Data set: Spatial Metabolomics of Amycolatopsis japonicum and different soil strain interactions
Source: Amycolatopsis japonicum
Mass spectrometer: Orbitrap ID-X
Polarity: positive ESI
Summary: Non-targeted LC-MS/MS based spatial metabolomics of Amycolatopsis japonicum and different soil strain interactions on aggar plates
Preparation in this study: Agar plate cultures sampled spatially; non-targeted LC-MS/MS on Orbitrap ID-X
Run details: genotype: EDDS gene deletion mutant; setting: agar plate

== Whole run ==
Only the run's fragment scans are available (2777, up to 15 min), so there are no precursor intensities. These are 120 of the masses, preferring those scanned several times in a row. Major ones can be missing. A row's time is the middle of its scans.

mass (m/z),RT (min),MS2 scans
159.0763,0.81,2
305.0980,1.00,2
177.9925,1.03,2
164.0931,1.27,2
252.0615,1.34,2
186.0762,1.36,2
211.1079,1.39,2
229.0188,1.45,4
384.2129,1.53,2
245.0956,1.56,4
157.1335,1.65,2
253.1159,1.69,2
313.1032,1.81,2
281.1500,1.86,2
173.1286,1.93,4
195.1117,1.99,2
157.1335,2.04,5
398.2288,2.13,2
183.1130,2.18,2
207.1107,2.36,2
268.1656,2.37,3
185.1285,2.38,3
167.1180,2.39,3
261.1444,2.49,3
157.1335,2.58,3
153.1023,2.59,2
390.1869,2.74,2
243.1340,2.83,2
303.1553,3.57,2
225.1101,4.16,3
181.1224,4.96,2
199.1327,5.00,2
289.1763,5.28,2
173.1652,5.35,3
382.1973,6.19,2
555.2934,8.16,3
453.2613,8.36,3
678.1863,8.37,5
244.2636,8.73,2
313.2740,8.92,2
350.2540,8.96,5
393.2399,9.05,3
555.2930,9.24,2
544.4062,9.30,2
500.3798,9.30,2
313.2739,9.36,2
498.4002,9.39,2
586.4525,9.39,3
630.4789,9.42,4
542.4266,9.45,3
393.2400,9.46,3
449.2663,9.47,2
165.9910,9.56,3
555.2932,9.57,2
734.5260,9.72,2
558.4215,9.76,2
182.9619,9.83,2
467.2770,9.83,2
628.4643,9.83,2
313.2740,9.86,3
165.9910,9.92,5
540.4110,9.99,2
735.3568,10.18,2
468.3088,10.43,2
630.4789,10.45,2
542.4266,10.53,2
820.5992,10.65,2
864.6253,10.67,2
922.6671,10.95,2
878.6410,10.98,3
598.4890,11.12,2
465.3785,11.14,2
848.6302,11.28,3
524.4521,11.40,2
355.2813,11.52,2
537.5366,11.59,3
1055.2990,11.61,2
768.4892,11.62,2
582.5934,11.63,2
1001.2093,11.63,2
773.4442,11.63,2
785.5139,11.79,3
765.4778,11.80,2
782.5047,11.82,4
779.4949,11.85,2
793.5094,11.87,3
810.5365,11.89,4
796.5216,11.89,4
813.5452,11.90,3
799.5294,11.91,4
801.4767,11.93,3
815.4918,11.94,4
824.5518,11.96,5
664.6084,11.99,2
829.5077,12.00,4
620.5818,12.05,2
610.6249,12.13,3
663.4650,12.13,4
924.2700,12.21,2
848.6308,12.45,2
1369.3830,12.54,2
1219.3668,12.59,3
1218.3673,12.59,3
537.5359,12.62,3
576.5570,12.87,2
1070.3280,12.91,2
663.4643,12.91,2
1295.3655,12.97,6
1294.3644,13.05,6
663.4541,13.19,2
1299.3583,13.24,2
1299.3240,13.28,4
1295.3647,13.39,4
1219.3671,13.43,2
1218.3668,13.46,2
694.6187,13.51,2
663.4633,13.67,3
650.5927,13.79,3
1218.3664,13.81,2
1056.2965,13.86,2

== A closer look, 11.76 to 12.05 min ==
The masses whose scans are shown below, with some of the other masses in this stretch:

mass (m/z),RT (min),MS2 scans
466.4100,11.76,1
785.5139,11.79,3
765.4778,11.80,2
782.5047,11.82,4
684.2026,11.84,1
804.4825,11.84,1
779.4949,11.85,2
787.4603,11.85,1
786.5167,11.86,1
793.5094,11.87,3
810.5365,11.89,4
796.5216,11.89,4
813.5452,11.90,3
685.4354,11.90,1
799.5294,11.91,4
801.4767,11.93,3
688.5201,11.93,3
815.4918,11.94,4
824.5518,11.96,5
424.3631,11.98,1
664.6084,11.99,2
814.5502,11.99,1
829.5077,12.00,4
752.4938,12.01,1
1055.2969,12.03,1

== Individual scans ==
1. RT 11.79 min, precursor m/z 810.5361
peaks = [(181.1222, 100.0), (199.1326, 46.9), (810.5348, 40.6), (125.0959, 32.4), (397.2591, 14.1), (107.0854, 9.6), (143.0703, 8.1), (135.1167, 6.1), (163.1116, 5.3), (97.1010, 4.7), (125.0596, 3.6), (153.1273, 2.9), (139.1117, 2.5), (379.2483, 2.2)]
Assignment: Tentatively CCC1CC2CCC(O2)C(C)C(=O)OC(C(C)C)CC2CCC(O2)C(C)C(=O)OC(CC)CC2CCC(O2)C(C)C(=O)OC(C)CC2CCC(O2)C(C)C(=O)O1 or a related isomer (C44H72O12, [M+NH4]+).
Peak formulas, by exact mass: 810.5348 C44H76NO12+ precursor; 397.2591 C22H37O6+; 199.1326 C11H19O3+; 181.1222 C11H17O2+; 163.1116 C11H15O+; 143.0703 C7H11O3+; 135.1167 C10H15+; 125.0959 C8H13O+; 107.0854 C8H11+; 97.1010 C7H13+

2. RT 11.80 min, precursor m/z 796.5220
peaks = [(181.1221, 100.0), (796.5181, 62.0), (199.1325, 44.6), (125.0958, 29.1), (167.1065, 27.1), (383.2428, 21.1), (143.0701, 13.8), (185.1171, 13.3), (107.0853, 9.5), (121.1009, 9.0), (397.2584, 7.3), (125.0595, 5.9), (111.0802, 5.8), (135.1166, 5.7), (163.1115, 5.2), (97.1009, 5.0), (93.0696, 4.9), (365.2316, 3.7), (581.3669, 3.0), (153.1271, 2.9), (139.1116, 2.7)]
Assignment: [M+NH4]+, C43H70O12, CCC1CC2CCC(O2)C(C)C(=O)OC(CC)CC2CCC(O2)C(C)C(=O)OC(CC)CC2CCC(O2)C(C)C(=O)OC(C)CC2CCC(O2)C(C)C(=O)O1, Trinactin [level 2]. Compound class: Macrolides and analogues.
Peak formulas, by exact mass: 796.5181 C43H74NO12+ precursor; 397.2584 C22H37O6+; 383.2428 C21H35O6+; 365.2316 C21H33O5+; 199.1325 C11H19O3+; 185.1171 C10H17O3+; 181.1221 C11H17O2+; 167.1065 C10H15O2+; 163.1115 C11H15O+; 153.1271 C10H17O+; 143.0701 C7H11O3+; 135.1166 C10H15+; 125.0958 C8H13O+; 121.1009 C9H13+; 111.0802 C7H11O+; 107.0853 C8H11+; 93.0696 C7H9+

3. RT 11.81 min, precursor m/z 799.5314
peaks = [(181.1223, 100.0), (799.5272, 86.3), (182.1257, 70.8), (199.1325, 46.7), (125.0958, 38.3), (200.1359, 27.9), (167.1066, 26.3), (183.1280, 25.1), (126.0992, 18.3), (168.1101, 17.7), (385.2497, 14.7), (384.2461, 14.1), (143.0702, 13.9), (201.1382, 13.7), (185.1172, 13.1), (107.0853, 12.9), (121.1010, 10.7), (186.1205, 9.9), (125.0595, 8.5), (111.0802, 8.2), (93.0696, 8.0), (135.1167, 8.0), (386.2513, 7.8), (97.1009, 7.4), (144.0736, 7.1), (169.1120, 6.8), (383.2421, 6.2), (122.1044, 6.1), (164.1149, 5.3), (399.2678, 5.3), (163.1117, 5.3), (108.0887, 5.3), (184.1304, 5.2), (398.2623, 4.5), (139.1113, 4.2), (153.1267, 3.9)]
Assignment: Ion formula C42H75N2O12+; adduct and structure open. Another ion of the same compound would help confirm this.
Peak formulas, by exact mass: 799.5272 C42H75N2O12+ precursor; 399.2678 C29H35O+; 383.2421 C21H35O6+; 199.1325 C11H19O3+; 185.1172 C10H17O3+; 181.1223 C11H17O2+; 167.1066 C10H15O2+; 163.1117 C11H15O+; 143.0702 C7H11O3+; 139.1113 C9H15O+; 135.1167 C10H15+; 125.0958 C8H13O+; 125.0595 C7H9O2+; 121.1010 C9H13+; 111.0802 C7H11O+; 107.0853 C8H11+; 97.1009 C7H13+; 93.0696 C7H9+

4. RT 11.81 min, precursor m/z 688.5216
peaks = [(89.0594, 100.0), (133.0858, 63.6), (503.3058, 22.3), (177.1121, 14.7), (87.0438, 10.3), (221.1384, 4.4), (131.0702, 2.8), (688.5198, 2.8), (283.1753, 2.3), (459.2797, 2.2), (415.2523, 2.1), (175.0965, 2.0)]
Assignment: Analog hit: Polidocanol | CCCCCCCCCCCCOCCOCCOCCOCCOCCOCCOCCOCCOCCO | [M+NH4]+ | delta +88.0524 | +C4H8O2. Likely C34H70O12, observed as [M+NH4]+. The link is tentative.
Peak formulas, by exact mass: 688.5198 C34H74NO12+ precursor; 503.3058 C22H47O12+ loss of C12H27N; 415.2523 C18H39O10+; 283.1753 C12H27O7+; 221.1384 C10H21O5+; 177.1121 C8H17O4+; 175.0965 C8H15O4+; 133.0858 C6H13O3+; 131.0702 C6H11O3+; 89.0594 C4H9O2+; 87.0438 C4H7O2+

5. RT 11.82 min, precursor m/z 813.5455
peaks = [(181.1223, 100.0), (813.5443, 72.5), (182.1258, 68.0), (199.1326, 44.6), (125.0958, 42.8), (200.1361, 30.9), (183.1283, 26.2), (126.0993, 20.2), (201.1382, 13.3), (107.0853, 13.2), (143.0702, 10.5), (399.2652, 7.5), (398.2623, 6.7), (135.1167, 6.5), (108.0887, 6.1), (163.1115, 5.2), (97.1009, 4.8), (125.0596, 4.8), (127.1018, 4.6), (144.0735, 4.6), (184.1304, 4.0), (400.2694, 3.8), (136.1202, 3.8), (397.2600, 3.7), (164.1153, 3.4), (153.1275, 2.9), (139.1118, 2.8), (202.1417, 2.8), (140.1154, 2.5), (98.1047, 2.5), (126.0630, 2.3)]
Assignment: Tentative composition C43H77N2O12+. Another ion of the same compound would help confirm this.
Peak formulas, by exact mass: 813.5443 C43H77N2O12+ precursor; 199.1326 C11H19O3+; 181.1223 C11H17O2+; 163.1115 C11H15O+; 143.0702 C7H11O3+; 135.1167 C10H15+; 125.0958 C8H13O+; 125.0596 C7H9O2+; 107.0853 C8H11+; 97.1009 C7H13+

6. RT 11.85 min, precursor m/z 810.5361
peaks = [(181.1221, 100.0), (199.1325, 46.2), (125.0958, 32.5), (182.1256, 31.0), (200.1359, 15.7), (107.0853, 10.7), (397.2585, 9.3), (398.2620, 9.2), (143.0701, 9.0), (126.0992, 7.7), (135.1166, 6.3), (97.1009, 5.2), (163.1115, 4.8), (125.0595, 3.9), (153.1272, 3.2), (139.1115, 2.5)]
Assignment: Tentatively CCC1CC2CCC(O2)C(C)C(=O)OC(C(C)C)CC2CCC(O2)C(C)C(=O)OC(CC)CC2CCC(O2)C(C)C(=O)OC(C)CC2CCC(O2)C(C)C(=O)O1 or a related isomer (C44H72O12, [M+NH4]+).
Peak formulas, by exact mass: 397.2585 C22H37O6+; 199.1325 C11H19O3+; 181.1221 C11H17O2+; 163.1115 C11H15O+; 143.0701 C7H11O3+; 135.1166 C10H15+; 125.0958 C8H13O+; 107.0853 C8H11+; 97.1009 C7H13+

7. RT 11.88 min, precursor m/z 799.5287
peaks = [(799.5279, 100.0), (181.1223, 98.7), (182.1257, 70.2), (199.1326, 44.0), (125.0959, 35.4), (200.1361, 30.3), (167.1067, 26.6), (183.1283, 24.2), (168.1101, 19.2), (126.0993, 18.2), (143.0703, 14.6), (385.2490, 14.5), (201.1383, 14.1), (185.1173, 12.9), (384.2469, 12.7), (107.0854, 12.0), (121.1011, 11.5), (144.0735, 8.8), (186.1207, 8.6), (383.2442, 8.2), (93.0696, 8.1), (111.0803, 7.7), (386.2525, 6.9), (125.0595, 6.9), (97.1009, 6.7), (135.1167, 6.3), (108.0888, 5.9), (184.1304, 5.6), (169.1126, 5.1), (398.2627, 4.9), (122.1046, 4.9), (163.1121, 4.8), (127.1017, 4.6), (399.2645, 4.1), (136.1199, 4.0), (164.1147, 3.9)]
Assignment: Low-mass fragments fit 167.1067 C10H15O2+, 143.0703 C7H11O3+, 135.1167 C10H15+, 125.0959 C8H13O+, 125.0595 C7H9O2+, 121.1011 C9H13+, 111.0803 C7H11O+, 107.0854 C8H11+, 97.1009 C7H13+, 93.0696 C7H9+. Formula: undetermined. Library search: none.

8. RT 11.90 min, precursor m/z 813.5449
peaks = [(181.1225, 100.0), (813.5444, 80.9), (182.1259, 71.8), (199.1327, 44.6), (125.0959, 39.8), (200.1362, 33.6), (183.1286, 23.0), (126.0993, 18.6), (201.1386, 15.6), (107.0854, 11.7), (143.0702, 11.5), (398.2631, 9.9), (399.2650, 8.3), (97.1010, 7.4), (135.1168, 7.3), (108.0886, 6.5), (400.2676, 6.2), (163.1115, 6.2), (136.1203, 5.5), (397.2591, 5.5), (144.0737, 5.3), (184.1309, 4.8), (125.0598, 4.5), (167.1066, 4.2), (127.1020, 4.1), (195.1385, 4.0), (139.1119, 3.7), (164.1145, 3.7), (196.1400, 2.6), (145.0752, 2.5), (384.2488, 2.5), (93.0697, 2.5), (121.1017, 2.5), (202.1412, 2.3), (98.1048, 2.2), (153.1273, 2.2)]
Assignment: Low-mass fragments fit 163.1115 C11H15O+, 143.0702 C7H11O3+, 135.1168 C10H15+, 125.0959 C8H13O+, 107.0854 C8H11+, 97.1010 C7H13+. Formula: undetermined. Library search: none.

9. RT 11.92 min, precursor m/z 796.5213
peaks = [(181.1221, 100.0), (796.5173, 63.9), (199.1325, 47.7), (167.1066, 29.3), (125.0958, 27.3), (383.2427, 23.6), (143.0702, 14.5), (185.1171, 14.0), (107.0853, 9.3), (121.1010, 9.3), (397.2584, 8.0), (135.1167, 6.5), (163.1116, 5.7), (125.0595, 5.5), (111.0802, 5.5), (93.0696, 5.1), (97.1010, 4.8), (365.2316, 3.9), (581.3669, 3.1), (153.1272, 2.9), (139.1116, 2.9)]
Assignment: C43H70O12, seen as [M+NH4]+. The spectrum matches Trinactin, CCC1CC2CCC(O2)C(C)C(=O)OC(CC)CC2CCC(O2)C(C)C(=O)OC(CC)CC2CCC(O2)C(C)C(=O)OC(C)CC2CCC(O2)C(C)C(=O)O1 (MSI level 2). Class: Macrolides and analogues.
Peak formulas, by exact mass: 796.5173 C43H74NO12+ precursor; 397.2584 C22H37O6+; 383.2427 C21H35O6+; 365.2316 C21H33O5+; 199.1325 C11H19O3+; 185.1171 C10H17O3+; 181.1221 C11H17O2+; 167.1066 C10H15O2+; 163.1116 C11H15O+; 153.1272 C10H17O+; 143.0702 C7H11O3+; 135.1167 C10H15+; 125.0958 C8H13O+; 121.1010 C9H13+; 111.0802 C7H11O+; 107.0853 C8H11+; 93.0696 C7H9+

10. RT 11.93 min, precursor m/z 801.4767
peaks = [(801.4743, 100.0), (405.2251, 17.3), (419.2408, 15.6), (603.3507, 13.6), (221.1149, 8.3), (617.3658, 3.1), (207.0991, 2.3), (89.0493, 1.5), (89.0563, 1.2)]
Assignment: Appears at about the same time as scan 2, and together they fit one molecule, C43H70O12, as [M+NH4]+ there and [M+Na]+ here. Putatively Trinactin (C43H70O12, [M+Na]+): CCC1CC2CCC(O2)C(C)C(=O)OC(CC)CC2CCC(O2)C(C)C(=O)OC(CC)CC2CCC(O2)C(C)C(=O)OC(C)CC2CCC(O2)C(C)C(=O)O1. Compound class: Phenylpropanoids and polyketides > Macrolides and analogues.
Peak formulas, by exact mass: 801.4743 C43H70NaO12+ precursor; 221.1149 C11H18NaO3+; 207.0991 C10H16NaO3+

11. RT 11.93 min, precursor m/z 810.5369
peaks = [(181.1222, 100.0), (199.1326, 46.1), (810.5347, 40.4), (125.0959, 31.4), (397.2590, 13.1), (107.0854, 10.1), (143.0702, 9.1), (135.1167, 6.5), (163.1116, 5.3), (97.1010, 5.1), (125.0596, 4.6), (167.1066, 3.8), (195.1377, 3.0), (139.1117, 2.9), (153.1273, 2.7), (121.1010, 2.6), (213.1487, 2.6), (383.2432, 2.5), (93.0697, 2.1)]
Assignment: Tentatively CCC1CC2CCC(O2)C(C)C(=O)OC(C(C)C)CC2CCC(O2)C(C)C(=O)OC(CC)CC2CCC(O2)C(C)C(=O)OC(C)CC2CCC(O2)C(C)C(=O)O1 or a related isomer (C44H72O12, [M+NH4]+).
Peak formulas, by exact mass: 810.5347 C44H76NO12+ precursor; 397.2590 C22H37O6+; 199.1326 C11H19O3+; 181.1222 C11H17O2+; 163.1116 C11H15O+; 143.0702 C7H11O3+; 135.1167 C10H15+; 125.0959 C8H13O+; 125.0596 C7H9O2+; 107.0854 C8H11+; 97.1010 C7H13+

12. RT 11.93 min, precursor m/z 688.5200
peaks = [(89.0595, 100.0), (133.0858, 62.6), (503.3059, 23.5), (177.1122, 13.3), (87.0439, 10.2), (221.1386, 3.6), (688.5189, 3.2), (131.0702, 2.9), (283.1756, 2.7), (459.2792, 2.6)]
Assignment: Level 3: related to the [M+NH4]+ ion of Polidocanol, CCCCCCCCCCCCOCCOCCOCCOCCOCCOCCOCCOCCOCCO, with +C4H8O2 (+88.0524 Da). So [M+NH4]+ of C34H70O12. The formula is firmer than the structure.
Peak formulas, by exact mass: 688.5189 C34H74NO12+ precursor; 503.3059 C22H47O12+ loss of C12H27N; 459.2792 C20H43O11+; 283.1756 C12H27O7+; 221.1386 C10H21O5+; 177.1122 C8H17O4+; 133.0858 C6H13O3+; 131.0702 C6H11O3+; 89.0595 C4H9O2+; 87.0439 C4H7O2+

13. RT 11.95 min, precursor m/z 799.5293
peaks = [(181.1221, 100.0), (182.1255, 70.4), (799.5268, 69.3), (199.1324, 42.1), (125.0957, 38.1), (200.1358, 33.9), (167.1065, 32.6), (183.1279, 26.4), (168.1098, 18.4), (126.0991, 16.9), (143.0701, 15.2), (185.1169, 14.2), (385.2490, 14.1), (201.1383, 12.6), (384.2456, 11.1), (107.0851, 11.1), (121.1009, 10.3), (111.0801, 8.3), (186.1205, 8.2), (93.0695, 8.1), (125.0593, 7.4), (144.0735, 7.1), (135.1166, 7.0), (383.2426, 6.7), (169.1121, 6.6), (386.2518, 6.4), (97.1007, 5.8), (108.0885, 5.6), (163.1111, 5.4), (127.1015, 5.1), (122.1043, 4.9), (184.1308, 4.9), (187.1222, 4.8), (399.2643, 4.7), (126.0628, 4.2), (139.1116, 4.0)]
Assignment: Low-mass fragments fit 143.0701 C7H11O3+, 135.1166 C10H15+, 125.0957 C8H13O+, 125.0593 C7H9O2+, 121.1009 C9H13+, 111.0801 C7H11O+, 107.0851 C8H11+, 97.1007 C7H13+, 93.0695 C7H9+. Formula: undetermined. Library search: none.

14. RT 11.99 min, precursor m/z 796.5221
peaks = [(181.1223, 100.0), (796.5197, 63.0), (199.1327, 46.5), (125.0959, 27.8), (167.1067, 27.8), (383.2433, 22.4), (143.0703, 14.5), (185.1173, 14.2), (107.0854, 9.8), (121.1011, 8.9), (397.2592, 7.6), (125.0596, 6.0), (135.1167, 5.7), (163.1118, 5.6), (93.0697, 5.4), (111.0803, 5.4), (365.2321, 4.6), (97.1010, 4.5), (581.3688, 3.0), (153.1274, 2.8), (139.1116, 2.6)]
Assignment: [M+NH4]+ of Trinactin (C43H70O12); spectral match. CCC1CC2CCC(O2)C(C)C(=O)OC(CC)CC2CCC(O2)C(C)C(=O)OC(CC)CC2CCC(O2)C(C)C(=O)OC(C)CC2CCC(O2)C(C)C(=O)O1. Compound class: Phenylpropanoids and polyketides / Macrolides and analogues.
Peak formulas, by exact mass: 796.5197 C43H74NO12+ precursor; 397.2592 C22H37O6+; 383.2433 C21H35O6+; 365.2321 C21H33O5+; 199.1327 C11H19O3+; 185.1173 C10H17O3+; 181.1223 C11H17O2+; 167.1067 C10H15O2+; 163.1118 C11H15O+; 153.1274 C10H17O+; 143.0703 C7H11O3+; 135.1167 C10H15+; 125.0959 C8H13O+; 121.1011 C9H13+; 111.0803 C7H11O+; 107.0854 C8H11+; 93.0697 C7H9+

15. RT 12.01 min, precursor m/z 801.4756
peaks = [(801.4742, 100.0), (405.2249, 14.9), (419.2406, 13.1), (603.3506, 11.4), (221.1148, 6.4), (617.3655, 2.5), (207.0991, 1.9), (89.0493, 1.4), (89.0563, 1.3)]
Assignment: This mass peaks at the same time as that of scan 2, and together they fit one molecule, C43H70O12, as [M+NH4]+ there and [M+Na]+ here. Trinactin, C43H70O12, [M+Na]+, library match (level 2). SMILES CCC1CC2CCC(O2)C(C)C(=O)OC(CC)CC2CCC(O2)C(C)C(=O)OC(CC)CC2CCC(O2)C(C)C(=O)OC(C)CC2CCC(O2)C(C)C(=O)O1. Class: Phenylpropanoids and polyketides > Macrolides and analogues.
Peak formulas, by exact mass: 801.4742 C43H70NaO12+ precursor; 221.1148 C11H18NaO3+; 207.0991 C10H16NaO3+

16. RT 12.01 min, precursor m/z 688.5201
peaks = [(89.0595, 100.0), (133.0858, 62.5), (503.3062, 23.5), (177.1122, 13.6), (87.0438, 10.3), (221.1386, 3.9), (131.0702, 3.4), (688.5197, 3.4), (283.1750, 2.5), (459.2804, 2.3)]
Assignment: Ion C34H74NO12+, likely [M+NH4]+ of C34H70O12; structure open. Class: Organooxygen compounds.
Ranked candidates for C34H70O12 [M+NH4]+: CCCCCCCCCCCCOCCOCCOCCOCCOCCOCCOCCOCCOCCOCCOCCO (36%); CCCCCCCCCCC(C)OCCOCCOCCOCCOCCOCCOCCOCCOCCOCCOCCO (in silico) (4%); something else (60%)
Peak formulas, by exact mass: 688.5197 C34H74NO12+ precursor; 503.3062 C22H47O12+ loss of C12H27N; 177.1122 C8H17O4+; 133.0858 C6H13O3+; 89.0595 C4H9O2+; 87.0438 C4H7O2+

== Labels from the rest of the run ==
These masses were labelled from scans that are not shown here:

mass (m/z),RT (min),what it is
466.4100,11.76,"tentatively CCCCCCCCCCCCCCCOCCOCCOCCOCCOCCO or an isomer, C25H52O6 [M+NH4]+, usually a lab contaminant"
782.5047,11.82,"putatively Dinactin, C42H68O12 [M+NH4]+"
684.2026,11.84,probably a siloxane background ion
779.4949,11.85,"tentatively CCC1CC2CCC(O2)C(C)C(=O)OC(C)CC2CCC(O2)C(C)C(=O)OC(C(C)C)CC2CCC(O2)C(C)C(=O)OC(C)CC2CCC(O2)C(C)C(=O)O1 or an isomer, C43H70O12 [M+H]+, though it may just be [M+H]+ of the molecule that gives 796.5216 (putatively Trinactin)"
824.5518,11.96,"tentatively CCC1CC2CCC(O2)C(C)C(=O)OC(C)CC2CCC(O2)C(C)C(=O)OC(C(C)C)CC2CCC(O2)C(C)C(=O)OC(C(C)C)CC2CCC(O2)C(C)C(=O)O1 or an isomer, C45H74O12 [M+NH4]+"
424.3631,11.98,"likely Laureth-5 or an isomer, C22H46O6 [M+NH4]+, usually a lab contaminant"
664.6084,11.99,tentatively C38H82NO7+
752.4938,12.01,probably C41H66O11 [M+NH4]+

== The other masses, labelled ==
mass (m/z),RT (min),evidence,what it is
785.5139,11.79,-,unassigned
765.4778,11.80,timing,probably [M+H]+ of the molecule that gives 782.5047 (putatively Dinactin)
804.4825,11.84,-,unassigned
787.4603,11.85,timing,probably [M+Na]+ of the molecule that gives 782.5047 (putatively Dinactin)
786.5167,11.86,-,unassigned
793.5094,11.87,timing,probably [M+H]+ of the molecule that gives 810.5365 (C44H72O12)
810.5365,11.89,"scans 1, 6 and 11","tentatively CCC1CC2CCC(O2)C(C)C(=O)OC(C(C)C)CC2CCC(O2)C(C)C(=O)OC(CC)CC2CCC(O2)C(C)C(=O)OC(C)CC2CCC(O2)C(C)C(=O)O1 or an isomer, C44H72O12 [M+NH4]+"
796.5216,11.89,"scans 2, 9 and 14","putatively Trinactin, C43H70O12 [M+NH4]+"
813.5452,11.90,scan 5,tentatively C43H77N2O12+
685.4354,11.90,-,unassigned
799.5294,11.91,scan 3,probably C42H75N2O12+
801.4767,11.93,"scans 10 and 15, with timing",probably [M+Na]+ of the molecule that gives 796.5216 (putatively Trinactin)
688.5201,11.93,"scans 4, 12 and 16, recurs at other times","probably C34H70O12 [M+NH4]+ (perhaps background, or a peak's tail)"
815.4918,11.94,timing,probably [M+Na]+ of the molecule that gives 810.5365 (C44H72O12)
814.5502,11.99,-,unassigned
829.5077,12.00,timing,probably [M+Na]+ of the molecule that gives 824.5518 (C45H74O12)
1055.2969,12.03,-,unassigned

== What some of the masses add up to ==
- At 11.82 min, 3 masses probably come from one molecule, putatively Dinactin (C42H68O12): 782.5047 [M+NH4]+, 765.4778 [M+H]+ and 787.4603 [M+Na]+.
- At 11.89 min, 3 masses probably come from one molecule, tentatively CCC1CC2CCC(O2)C(C)C(=O)OC(C(C)C)CC2CCC(O2)C(C)C(=O)OC(CC)CC2CCC(O2)C(C)C(=O)OC(C)CC2CCC(O2)C(C)C(=O)O1 or an isomer (C44H72O12): 810.5365 [M+NH4]+, 793.5094 [M+H]+ and 815.4918 [M+Na]+.
- At 11.89 min, 2 masses probably come from one molecule, putatively Trinactin (C43H70O12): 796.5216 [M+NH4]+ and 801.4767 [M+Na]+.
- At 11.96 min, 2 masses probably come from one molecule, tentatively CCC1CC2CCC(O2)C(C)C(=O)OC(C)CC2CCC(O2)C(C)C(=O)OC(C(C)C)CC2CCC(O2)C(C)C(=O)OC(C(C)C)CC2CCC(O2)C(C)C(=O)O1 or an isomer (C45H74O12): 824.5518 [M+NH4]+ and 829.5077 [M+Na]+.